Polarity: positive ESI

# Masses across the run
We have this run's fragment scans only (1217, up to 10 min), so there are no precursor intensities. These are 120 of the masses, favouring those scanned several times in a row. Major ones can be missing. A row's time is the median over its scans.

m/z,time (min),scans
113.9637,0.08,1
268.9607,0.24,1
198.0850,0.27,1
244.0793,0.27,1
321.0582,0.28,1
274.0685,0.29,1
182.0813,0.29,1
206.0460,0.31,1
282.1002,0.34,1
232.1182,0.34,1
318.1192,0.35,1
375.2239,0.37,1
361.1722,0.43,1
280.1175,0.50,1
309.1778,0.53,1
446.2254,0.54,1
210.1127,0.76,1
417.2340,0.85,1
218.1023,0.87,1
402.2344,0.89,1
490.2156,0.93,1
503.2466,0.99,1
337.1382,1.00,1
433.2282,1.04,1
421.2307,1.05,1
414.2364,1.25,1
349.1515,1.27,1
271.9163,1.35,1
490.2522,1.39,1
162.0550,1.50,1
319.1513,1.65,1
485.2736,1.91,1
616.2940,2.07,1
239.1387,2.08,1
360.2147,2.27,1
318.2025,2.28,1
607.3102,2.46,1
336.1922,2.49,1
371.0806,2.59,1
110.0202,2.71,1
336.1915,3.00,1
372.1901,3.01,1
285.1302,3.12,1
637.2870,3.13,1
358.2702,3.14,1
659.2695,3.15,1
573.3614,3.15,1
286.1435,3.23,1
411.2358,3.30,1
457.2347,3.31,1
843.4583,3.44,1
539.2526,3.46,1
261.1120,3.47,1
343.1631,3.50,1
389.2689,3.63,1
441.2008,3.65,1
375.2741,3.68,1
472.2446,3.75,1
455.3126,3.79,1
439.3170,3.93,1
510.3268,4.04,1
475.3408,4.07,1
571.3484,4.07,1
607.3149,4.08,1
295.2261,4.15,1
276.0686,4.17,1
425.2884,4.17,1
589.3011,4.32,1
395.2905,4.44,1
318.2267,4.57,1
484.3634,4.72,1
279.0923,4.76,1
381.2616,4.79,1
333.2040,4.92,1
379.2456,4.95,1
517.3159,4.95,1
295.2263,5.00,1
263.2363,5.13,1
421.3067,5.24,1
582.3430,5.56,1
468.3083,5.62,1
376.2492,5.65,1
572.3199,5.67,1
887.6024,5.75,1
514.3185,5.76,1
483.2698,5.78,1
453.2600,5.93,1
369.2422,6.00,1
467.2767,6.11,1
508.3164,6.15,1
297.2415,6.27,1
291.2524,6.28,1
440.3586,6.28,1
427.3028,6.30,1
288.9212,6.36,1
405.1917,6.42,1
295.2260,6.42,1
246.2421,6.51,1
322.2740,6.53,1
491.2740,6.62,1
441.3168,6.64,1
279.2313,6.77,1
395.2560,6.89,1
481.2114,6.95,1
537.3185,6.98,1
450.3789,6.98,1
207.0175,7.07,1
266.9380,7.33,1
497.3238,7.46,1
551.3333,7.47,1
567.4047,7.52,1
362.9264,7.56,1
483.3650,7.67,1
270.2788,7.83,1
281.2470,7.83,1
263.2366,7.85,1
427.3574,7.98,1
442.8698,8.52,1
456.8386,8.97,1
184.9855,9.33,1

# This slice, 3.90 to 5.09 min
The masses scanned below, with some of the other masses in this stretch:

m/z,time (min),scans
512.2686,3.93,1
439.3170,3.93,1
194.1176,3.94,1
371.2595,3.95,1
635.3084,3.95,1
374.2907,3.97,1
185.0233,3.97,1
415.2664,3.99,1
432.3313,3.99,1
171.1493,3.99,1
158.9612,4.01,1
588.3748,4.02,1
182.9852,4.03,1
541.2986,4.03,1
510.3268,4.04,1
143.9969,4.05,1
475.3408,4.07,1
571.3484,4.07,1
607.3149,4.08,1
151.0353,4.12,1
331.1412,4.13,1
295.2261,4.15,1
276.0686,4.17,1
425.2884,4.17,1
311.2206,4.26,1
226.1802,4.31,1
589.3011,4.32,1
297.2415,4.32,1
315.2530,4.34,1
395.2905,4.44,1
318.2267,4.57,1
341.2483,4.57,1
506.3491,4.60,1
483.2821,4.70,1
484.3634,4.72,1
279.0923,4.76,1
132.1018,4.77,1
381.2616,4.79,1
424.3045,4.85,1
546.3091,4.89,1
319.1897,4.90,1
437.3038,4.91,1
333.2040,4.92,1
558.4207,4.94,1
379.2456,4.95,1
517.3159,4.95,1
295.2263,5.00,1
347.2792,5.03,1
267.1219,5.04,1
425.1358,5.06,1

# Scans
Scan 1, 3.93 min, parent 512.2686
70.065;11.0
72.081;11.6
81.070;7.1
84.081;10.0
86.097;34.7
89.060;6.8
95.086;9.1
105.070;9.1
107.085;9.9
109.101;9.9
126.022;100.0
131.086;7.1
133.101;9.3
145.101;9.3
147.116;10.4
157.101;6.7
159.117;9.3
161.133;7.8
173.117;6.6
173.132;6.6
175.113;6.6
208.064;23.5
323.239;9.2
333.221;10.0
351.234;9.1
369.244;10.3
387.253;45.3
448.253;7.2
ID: Ion C26H42NO7S+, likely [M+H]+ of C26H41NO7S; structure open. Likely class: Steroids and steroid derivatives.
Fragment ions: 70.065 = C4H8N+ | 72.081 = C4H10N+ | 81.070 = C6H9+ | 84.081 = C5H10N+ | 86.097 = C5H12N+ | 95.086 = C7H11+ | 105.070 = C8H9+ | 107.085 = C8H11+ | 109.101 = C8H13+ | 126.022 = C2H8NO3S+ | 131.086 = C10H11+ | 133.101 = C10H13+ | 145.101 = C11H13+ | 147.116 = C11H15+ | 157.101 = C12H13+ | 159.117 = C12H15+ | 161.133 = C12H17+ | 173.117 = C9H17O3+ | 173.132 = C13H17+ | 175.113 = C12H15O+ | 208.064 = C7H14NO4S+ | 333.221 = C24H29O+ | 387.253 = C24H35O4+ | 448.253 = C25H38NO4S+ loss of CH2O2 + H2O

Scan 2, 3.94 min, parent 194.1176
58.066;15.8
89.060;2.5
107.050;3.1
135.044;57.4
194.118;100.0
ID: [M]+ of C11H16NO2; best candidate, uncertain: (4-carboxyphenyl)methyl-trimethylazanium, C[N+](C)(C)Cc1ccc(C(=O)O)cc1.
Fragment ions: 58.066 = C3H8N+ | 107.050 = C7H7O+ loss of C4H9NO | 135.044 = C8H7O2+ loss of C3H9N | 194.118 = precursor
Structure candidates for C11H16NO2 [M]+, most likely first: 58% (4-carboxyphenyl)methyl-trimethylazanium, C[N+](C)(C)Cc1ccc(C(=O)O)cc1 | 6% (3-carboxyphenyl)methyl-trimethylazanium, C[N+](C)(C)Cc1cccc(C(=O)O)c1 | 36% not listed

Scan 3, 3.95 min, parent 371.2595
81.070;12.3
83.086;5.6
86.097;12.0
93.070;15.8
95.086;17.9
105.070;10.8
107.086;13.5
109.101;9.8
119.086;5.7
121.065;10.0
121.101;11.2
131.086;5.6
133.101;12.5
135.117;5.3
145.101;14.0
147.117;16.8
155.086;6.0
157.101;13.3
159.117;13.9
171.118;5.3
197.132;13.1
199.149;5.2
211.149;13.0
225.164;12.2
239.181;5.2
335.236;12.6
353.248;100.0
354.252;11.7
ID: Neutral losses: H2O to 353.248. Small ions: 171.118 C13H15+, 159.117 C12H15+, 157.101 C12H13+, 155.086 C12H11+, 147.117 C11H15+, 145.101 C11H13+, 135.117 C10H15+, 133.101 C10H13+, 131.086 C10H11+, 121.101 C9H13+, 119.086 C9H11+, 109.101 C8H13+, 107.086 C8H11+, 105.070 C8H9+, 95.086 C7H11+, 93.070 C7H9+, 86.097 C5H12N+, 83.086 C6H11+, 81.070 C6H9+.

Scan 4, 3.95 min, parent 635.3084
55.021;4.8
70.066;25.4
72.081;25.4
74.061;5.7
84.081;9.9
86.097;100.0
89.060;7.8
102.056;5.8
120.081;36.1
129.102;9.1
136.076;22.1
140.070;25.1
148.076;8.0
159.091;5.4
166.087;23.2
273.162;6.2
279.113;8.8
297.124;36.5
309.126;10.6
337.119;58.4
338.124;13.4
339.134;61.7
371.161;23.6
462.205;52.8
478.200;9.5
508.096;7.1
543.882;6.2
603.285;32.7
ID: Ion C34H43N4O8+, likely [M+H]+ of C34H42N4O8; structure open. Likely class: Tetrapyrroles and derivatives.
Fragment ions: 70.066 = C4H8N+ | 72.081 = C4H10N+ | 74.061 = C3H8NO+ | 84.081 = C5H10N+ | 86.097 = C5H12N+ | 102.056 = C4H8NO2+ | 120.081 = C8H10N+ | 129.102 = C6H13N2O+ | 136.076 = C8H10NO+ | 140.070 = C7H10NO2+ | 148.076 = C9H10NO+ | 159.091 = C10H11N2+ | 166.087 = C9H12NO2+ | 279.113 = C17H15N2O2+ | 297.124 = C17H17N2O3+ | 337.119 = C19H17N2O4+ | 339.134 = C19H19N2O4+ | 371.161 = C20H23N2O5+ | 603.285 = C33H39N4O7+ loss of CH4O
Structure candidates for C34H42N4O8 [M+H]+, most likely first: 12% CCC1=C(C)C(Cc2[nH]c(C3c4[nH]c(CC5NC(=O)C(C)=C5CCO)c(C)c4C(=O)C3C(=O)OC)c(CCC(=O)O)c2C)NC1=O (in silico) | 88% not listed

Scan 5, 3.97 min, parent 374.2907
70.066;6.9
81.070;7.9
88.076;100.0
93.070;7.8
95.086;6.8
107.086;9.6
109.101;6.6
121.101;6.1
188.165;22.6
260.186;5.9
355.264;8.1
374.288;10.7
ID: Ion C20H40NO5+, likely [M+H]+ of C20H39NO5; structure open. A better scan would help confirm this.
Fragment ions: 70.066 = C4H8N+ | 81.070 = C6H9+ | 88.076 = C4H10NO+ | 93.070 = C7H9+ | 95.086 = C7H11+ | 107.086 = C8H11+ | 109.101 = C8H13+ | 121.101 = C9H13+ | 188.165 = C10H22NO2+ | 260.186 = C13H26NO4+ | 374.288 = precursor

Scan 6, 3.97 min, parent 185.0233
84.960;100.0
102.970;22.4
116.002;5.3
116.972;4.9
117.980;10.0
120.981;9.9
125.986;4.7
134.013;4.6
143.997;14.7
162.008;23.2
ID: Reads as calcium adduct ion (CaC5H9N2O3+).

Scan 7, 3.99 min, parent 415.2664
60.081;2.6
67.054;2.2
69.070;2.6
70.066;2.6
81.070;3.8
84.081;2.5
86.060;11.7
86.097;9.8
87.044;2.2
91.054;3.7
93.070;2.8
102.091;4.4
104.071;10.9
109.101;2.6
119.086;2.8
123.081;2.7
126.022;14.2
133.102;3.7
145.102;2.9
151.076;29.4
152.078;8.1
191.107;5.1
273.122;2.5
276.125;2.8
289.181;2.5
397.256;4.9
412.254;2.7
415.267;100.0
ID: Neutral losses: H2O to 397.256. Small ions: 133.102 C10H13+, 119.086 C9H11+, 109.101 C8H13+, 104.071 C4H10NO2+, 93.070 C7H9+, 91.054 C7H7+, 87.044 C4H7O2+, 86.097 C5H12N+, 86.060 C4H8NO+, 84.081 C5H10N+, 81.070 C6H9+, 70.066 C4H8N+, 69.070 C5H9+, 67.054 C5H7+, 60.081 C3H10N+. Possible markers: 86.097 (leucine or isoleucine immonium).

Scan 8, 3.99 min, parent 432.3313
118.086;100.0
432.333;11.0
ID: Tentative formulas, best first: C23H46NO6+, score 0.75. Small ions: 118.086 C5H12NO2+.

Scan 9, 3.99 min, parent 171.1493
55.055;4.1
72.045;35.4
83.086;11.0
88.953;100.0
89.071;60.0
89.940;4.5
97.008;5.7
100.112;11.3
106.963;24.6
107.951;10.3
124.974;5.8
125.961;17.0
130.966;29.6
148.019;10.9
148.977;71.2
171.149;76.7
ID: Ion C9H19N2O+, likely [M+H]+ of C9H18N2O; structure open. Much of the strong signal is not assigned to this ion.

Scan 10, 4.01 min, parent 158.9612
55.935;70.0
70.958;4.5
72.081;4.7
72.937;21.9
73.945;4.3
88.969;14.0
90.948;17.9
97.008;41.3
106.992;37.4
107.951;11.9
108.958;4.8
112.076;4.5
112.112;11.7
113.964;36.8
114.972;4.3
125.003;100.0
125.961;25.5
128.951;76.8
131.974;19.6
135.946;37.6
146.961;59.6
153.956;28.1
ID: Reads as inorganic or metal-containing ion.

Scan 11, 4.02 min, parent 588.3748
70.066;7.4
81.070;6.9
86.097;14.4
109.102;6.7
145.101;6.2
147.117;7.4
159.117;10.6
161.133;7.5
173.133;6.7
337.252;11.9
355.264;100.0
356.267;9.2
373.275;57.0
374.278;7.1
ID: Ion C30H54NO10+, likely [M+NH4]+ of C30H50O10; structure open. Much of the strong signal is not assigned to this ion.

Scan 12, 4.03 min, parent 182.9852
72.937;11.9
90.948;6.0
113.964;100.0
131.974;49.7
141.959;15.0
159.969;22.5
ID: Reads as inorganic or metal-containing ion.

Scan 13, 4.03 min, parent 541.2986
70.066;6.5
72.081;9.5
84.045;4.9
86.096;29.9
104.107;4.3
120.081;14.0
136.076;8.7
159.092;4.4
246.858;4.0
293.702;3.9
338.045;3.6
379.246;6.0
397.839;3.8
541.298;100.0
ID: Neutral losses: C6H10O5 to 379.246. Small ions: 159.092 C10H11N2+, 120.081 C8H10N+, 104.107 C5H14NO+, 86.096 C5H12N+, 84.045 C4H6NO+, 72.081 C4H10N+, 70.066 C4H8N+. Possible markers: 120.081 (phenylalanine immonium), 86.096 (leucine or isoleucine immonium), 84.045 (glutamate or glutamine fragment).

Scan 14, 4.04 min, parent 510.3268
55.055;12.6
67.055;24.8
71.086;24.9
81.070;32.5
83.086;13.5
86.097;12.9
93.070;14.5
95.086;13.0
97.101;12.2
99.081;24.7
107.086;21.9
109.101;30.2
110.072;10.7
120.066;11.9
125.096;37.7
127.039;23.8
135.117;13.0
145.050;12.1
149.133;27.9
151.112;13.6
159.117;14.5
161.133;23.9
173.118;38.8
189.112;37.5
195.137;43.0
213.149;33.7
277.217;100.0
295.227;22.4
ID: Ion C24H48NO10+, likely [M+NH4]+ of C24H44O10; structure open.
Fragment ions: 55.055 = C4H7+ | 67.055 = C5H7+ | 71.086 = C5H11+ | 81.070 = C6H9+ | 83.086 = C6H11+ | 93.070 = C7H9+ | 95.086 = C7H11+ | 97.101 = C7H13+ | 99.081 = C6H11O+ | 107.086 = C8H11+ | 109.101 = C8H13+ | 125.096 = C8H13O+ | 127.039 = C6H7O3+ | 135.117 = C10H15+ | 145.050 = C6H9O4+ | 149.133 = C11H17+ | 151.112 = C10H15O+ | 159.117 = C12H15+ | 161.133 = C12H17+ | 173.118 = C9H17O3+ | 189.112 = C9H17O4+ | 195.137 = C12H19O2+ | 213.149 = C12H21O3+ | 277.217 = C18H29O2+

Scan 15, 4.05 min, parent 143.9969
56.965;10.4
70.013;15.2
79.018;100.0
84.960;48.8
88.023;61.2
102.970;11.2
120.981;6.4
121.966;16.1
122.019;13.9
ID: Reads as inorganic or metal-containing ion. A better scan would help confirm this.

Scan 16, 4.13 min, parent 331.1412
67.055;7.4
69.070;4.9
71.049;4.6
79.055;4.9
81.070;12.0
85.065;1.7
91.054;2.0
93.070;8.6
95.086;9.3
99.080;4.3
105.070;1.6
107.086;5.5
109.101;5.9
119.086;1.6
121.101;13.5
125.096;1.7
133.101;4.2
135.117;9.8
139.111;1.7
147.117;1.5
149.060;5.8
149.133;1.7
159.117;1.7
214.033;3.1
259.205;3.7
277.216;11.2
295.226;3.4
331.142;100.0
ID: Small ions: 159.117 C12H15+, 149.133 C11H17+, 147.117 C11H15+, 135.117 C10H15+, 133.101 C10H13+, 125.096 C8H13O+, 121.101 C9H13+, 119.086 C9H11+, 109.101 C8H13+, 107.086 C8H11+, 105.070 C8H9+, 95.086 C7H11+, 93.070 C7H9+, 91.054 C7H7+, 81.070 C6H9+, 79.055 C6H7+, 71.049 C4H7O+, 69.070 C5H9+, 67.055 C5H7+.

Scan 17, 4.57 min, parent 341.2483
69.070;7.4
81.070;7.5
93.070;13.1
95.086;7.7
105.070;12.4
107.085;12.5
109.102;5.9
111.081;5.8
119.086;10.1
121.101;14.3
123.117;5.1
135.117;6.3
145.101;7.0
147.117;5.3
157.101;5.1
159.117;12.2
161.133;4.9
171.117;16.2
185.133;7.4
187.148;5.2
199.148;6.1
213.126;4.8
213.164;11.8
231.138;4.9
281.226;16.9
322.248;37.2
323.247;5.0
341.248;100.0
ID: Composition C23H33O2+; not identified further.
Fragment ions: 69.070 = C5H9+ | 81.070 = C6H9+ | 93.070 = C7H9+ | 95.086 = C7H11+ | 105.070 = C8H9+ | 107.085 = C8H11+ | 109.102 = C8H13+ | 111.081 = C7H11O+ | 119.086 = C9H11+ | 121.101 = C9H13+ | 123.117 = C9H15+ | 135.117 = C10H15+ | 145.101 = C11H13+ | 147.117 = C11H15+ | 157.101 = C12H13+ | 159.117 = C12H15+ | 161.133 = C12H17+ | 171.117 = C13H15+ | 185.133 = C14H17+ | 187.148 = C14H19+ | 199.148 = C15H19+ | 213.164 = C16H21+ | 231.138 = C15H19O2+ | 281.226 = C21H29+ loss of C2H4O2 | 341.248 = precursor

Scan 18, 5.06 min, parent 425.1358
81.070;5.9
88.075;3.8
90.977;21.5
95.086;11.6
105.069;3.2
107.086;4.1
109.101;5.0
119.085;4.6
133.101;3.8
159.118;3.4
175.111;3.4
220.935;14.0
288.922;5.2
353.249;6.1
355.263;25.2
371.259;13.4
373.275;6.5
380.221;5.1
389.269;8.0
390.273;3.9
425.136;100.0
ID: Tentative composition C22H26KO6+. This ion alone may not settle the call.

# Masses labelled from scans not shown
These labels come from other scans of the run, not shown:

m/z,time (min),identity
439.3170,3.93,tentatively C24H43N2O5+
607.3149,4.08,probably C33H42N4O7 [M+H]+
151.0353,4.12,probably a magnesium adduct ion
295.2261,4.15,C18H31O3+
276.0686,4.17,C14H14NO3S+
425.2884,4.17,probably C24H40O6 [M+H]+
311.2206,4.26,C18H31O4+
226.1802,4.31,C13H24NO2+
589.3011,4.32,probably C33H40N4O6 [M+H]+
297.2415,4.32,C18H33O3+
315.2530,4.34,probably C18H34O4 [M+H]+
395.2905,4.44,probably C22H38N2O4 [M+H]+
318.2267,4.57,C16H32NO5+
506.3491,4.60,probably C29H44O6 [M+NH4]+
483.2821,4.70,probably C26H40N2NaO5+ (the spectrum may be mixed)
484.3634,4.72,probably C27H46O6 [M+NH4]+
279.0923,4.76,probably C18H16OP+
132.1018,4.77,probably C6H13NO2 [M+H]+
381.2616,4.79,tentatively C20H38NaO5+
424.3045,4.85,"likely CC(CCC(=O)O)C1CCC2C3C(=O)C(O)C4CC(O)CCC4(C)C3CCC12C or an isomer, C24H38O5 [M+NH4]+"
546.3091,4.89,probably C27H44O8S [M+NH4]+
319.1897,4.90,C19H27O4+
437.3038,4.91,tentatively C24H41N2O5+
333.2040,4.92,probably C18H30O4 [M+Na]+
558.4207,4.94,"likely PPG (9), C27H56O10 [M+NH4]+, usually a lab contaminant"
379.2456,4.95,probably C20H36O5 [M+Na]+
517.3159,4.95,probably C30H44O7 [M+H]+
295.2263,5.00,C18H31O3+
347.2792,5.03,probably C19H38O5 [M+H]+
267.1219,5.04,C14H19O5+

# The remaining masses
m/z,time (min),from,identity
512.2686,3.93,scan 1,probably C26H41NO7S [M+H]+
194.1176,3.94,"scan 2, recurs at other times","tentatively (4-carboxyphenyl)methyl-trimethylazanium, C11H16NO2 [M]+, usually a lab contaminant (perhaps background, or a peak's tail)"
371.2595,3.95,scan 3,unknown
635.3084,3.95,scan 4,probably C34H42N4O8 [M+H]+
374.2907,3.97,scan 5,probably C20H39NO5 [M+H]+
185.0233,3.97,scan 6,probably a calcium adduct ion
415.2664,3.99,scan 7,unknown
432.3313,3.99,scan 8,unknown
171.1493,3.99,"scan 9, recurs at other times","probably C9H18N2O [M+H]+ (the spectrum may be mixed) (perhaps background, or a peak's tail)"
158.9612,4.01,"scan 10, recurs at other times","probably an inorganic or metal-containing ion (perhaps background, or a peak's tail)"
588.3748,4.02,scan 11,probably C30H50O10 [M+NH4]+ (the spectrum may be mixed)
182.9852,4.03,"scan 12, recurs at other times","probably an inorganic or metal-containing ion (perhaps background, or a peak's tail)"
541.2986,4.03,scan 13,unknown
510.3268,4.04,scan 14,probably C24H44O10 [M+NH4]+
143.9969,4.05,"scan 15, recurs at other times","probably an inorganic or metal-containing ion (perhaps background, or a peak's tail)"
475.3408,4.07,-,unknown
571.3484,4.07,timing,probably [M+H]+ of the molecule that gives 588.3748 (C30H50O10)
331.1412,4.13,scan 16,unknown
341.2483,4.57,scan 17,C23H33O2+
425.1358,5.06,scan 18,tentatively C22H26KO6+

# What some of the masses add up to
- At 4.02 min, 2 masses probably come from one molecule, C30H50O10: 588.3748 [M+NH4]+ and 571.3484 [M+H]+.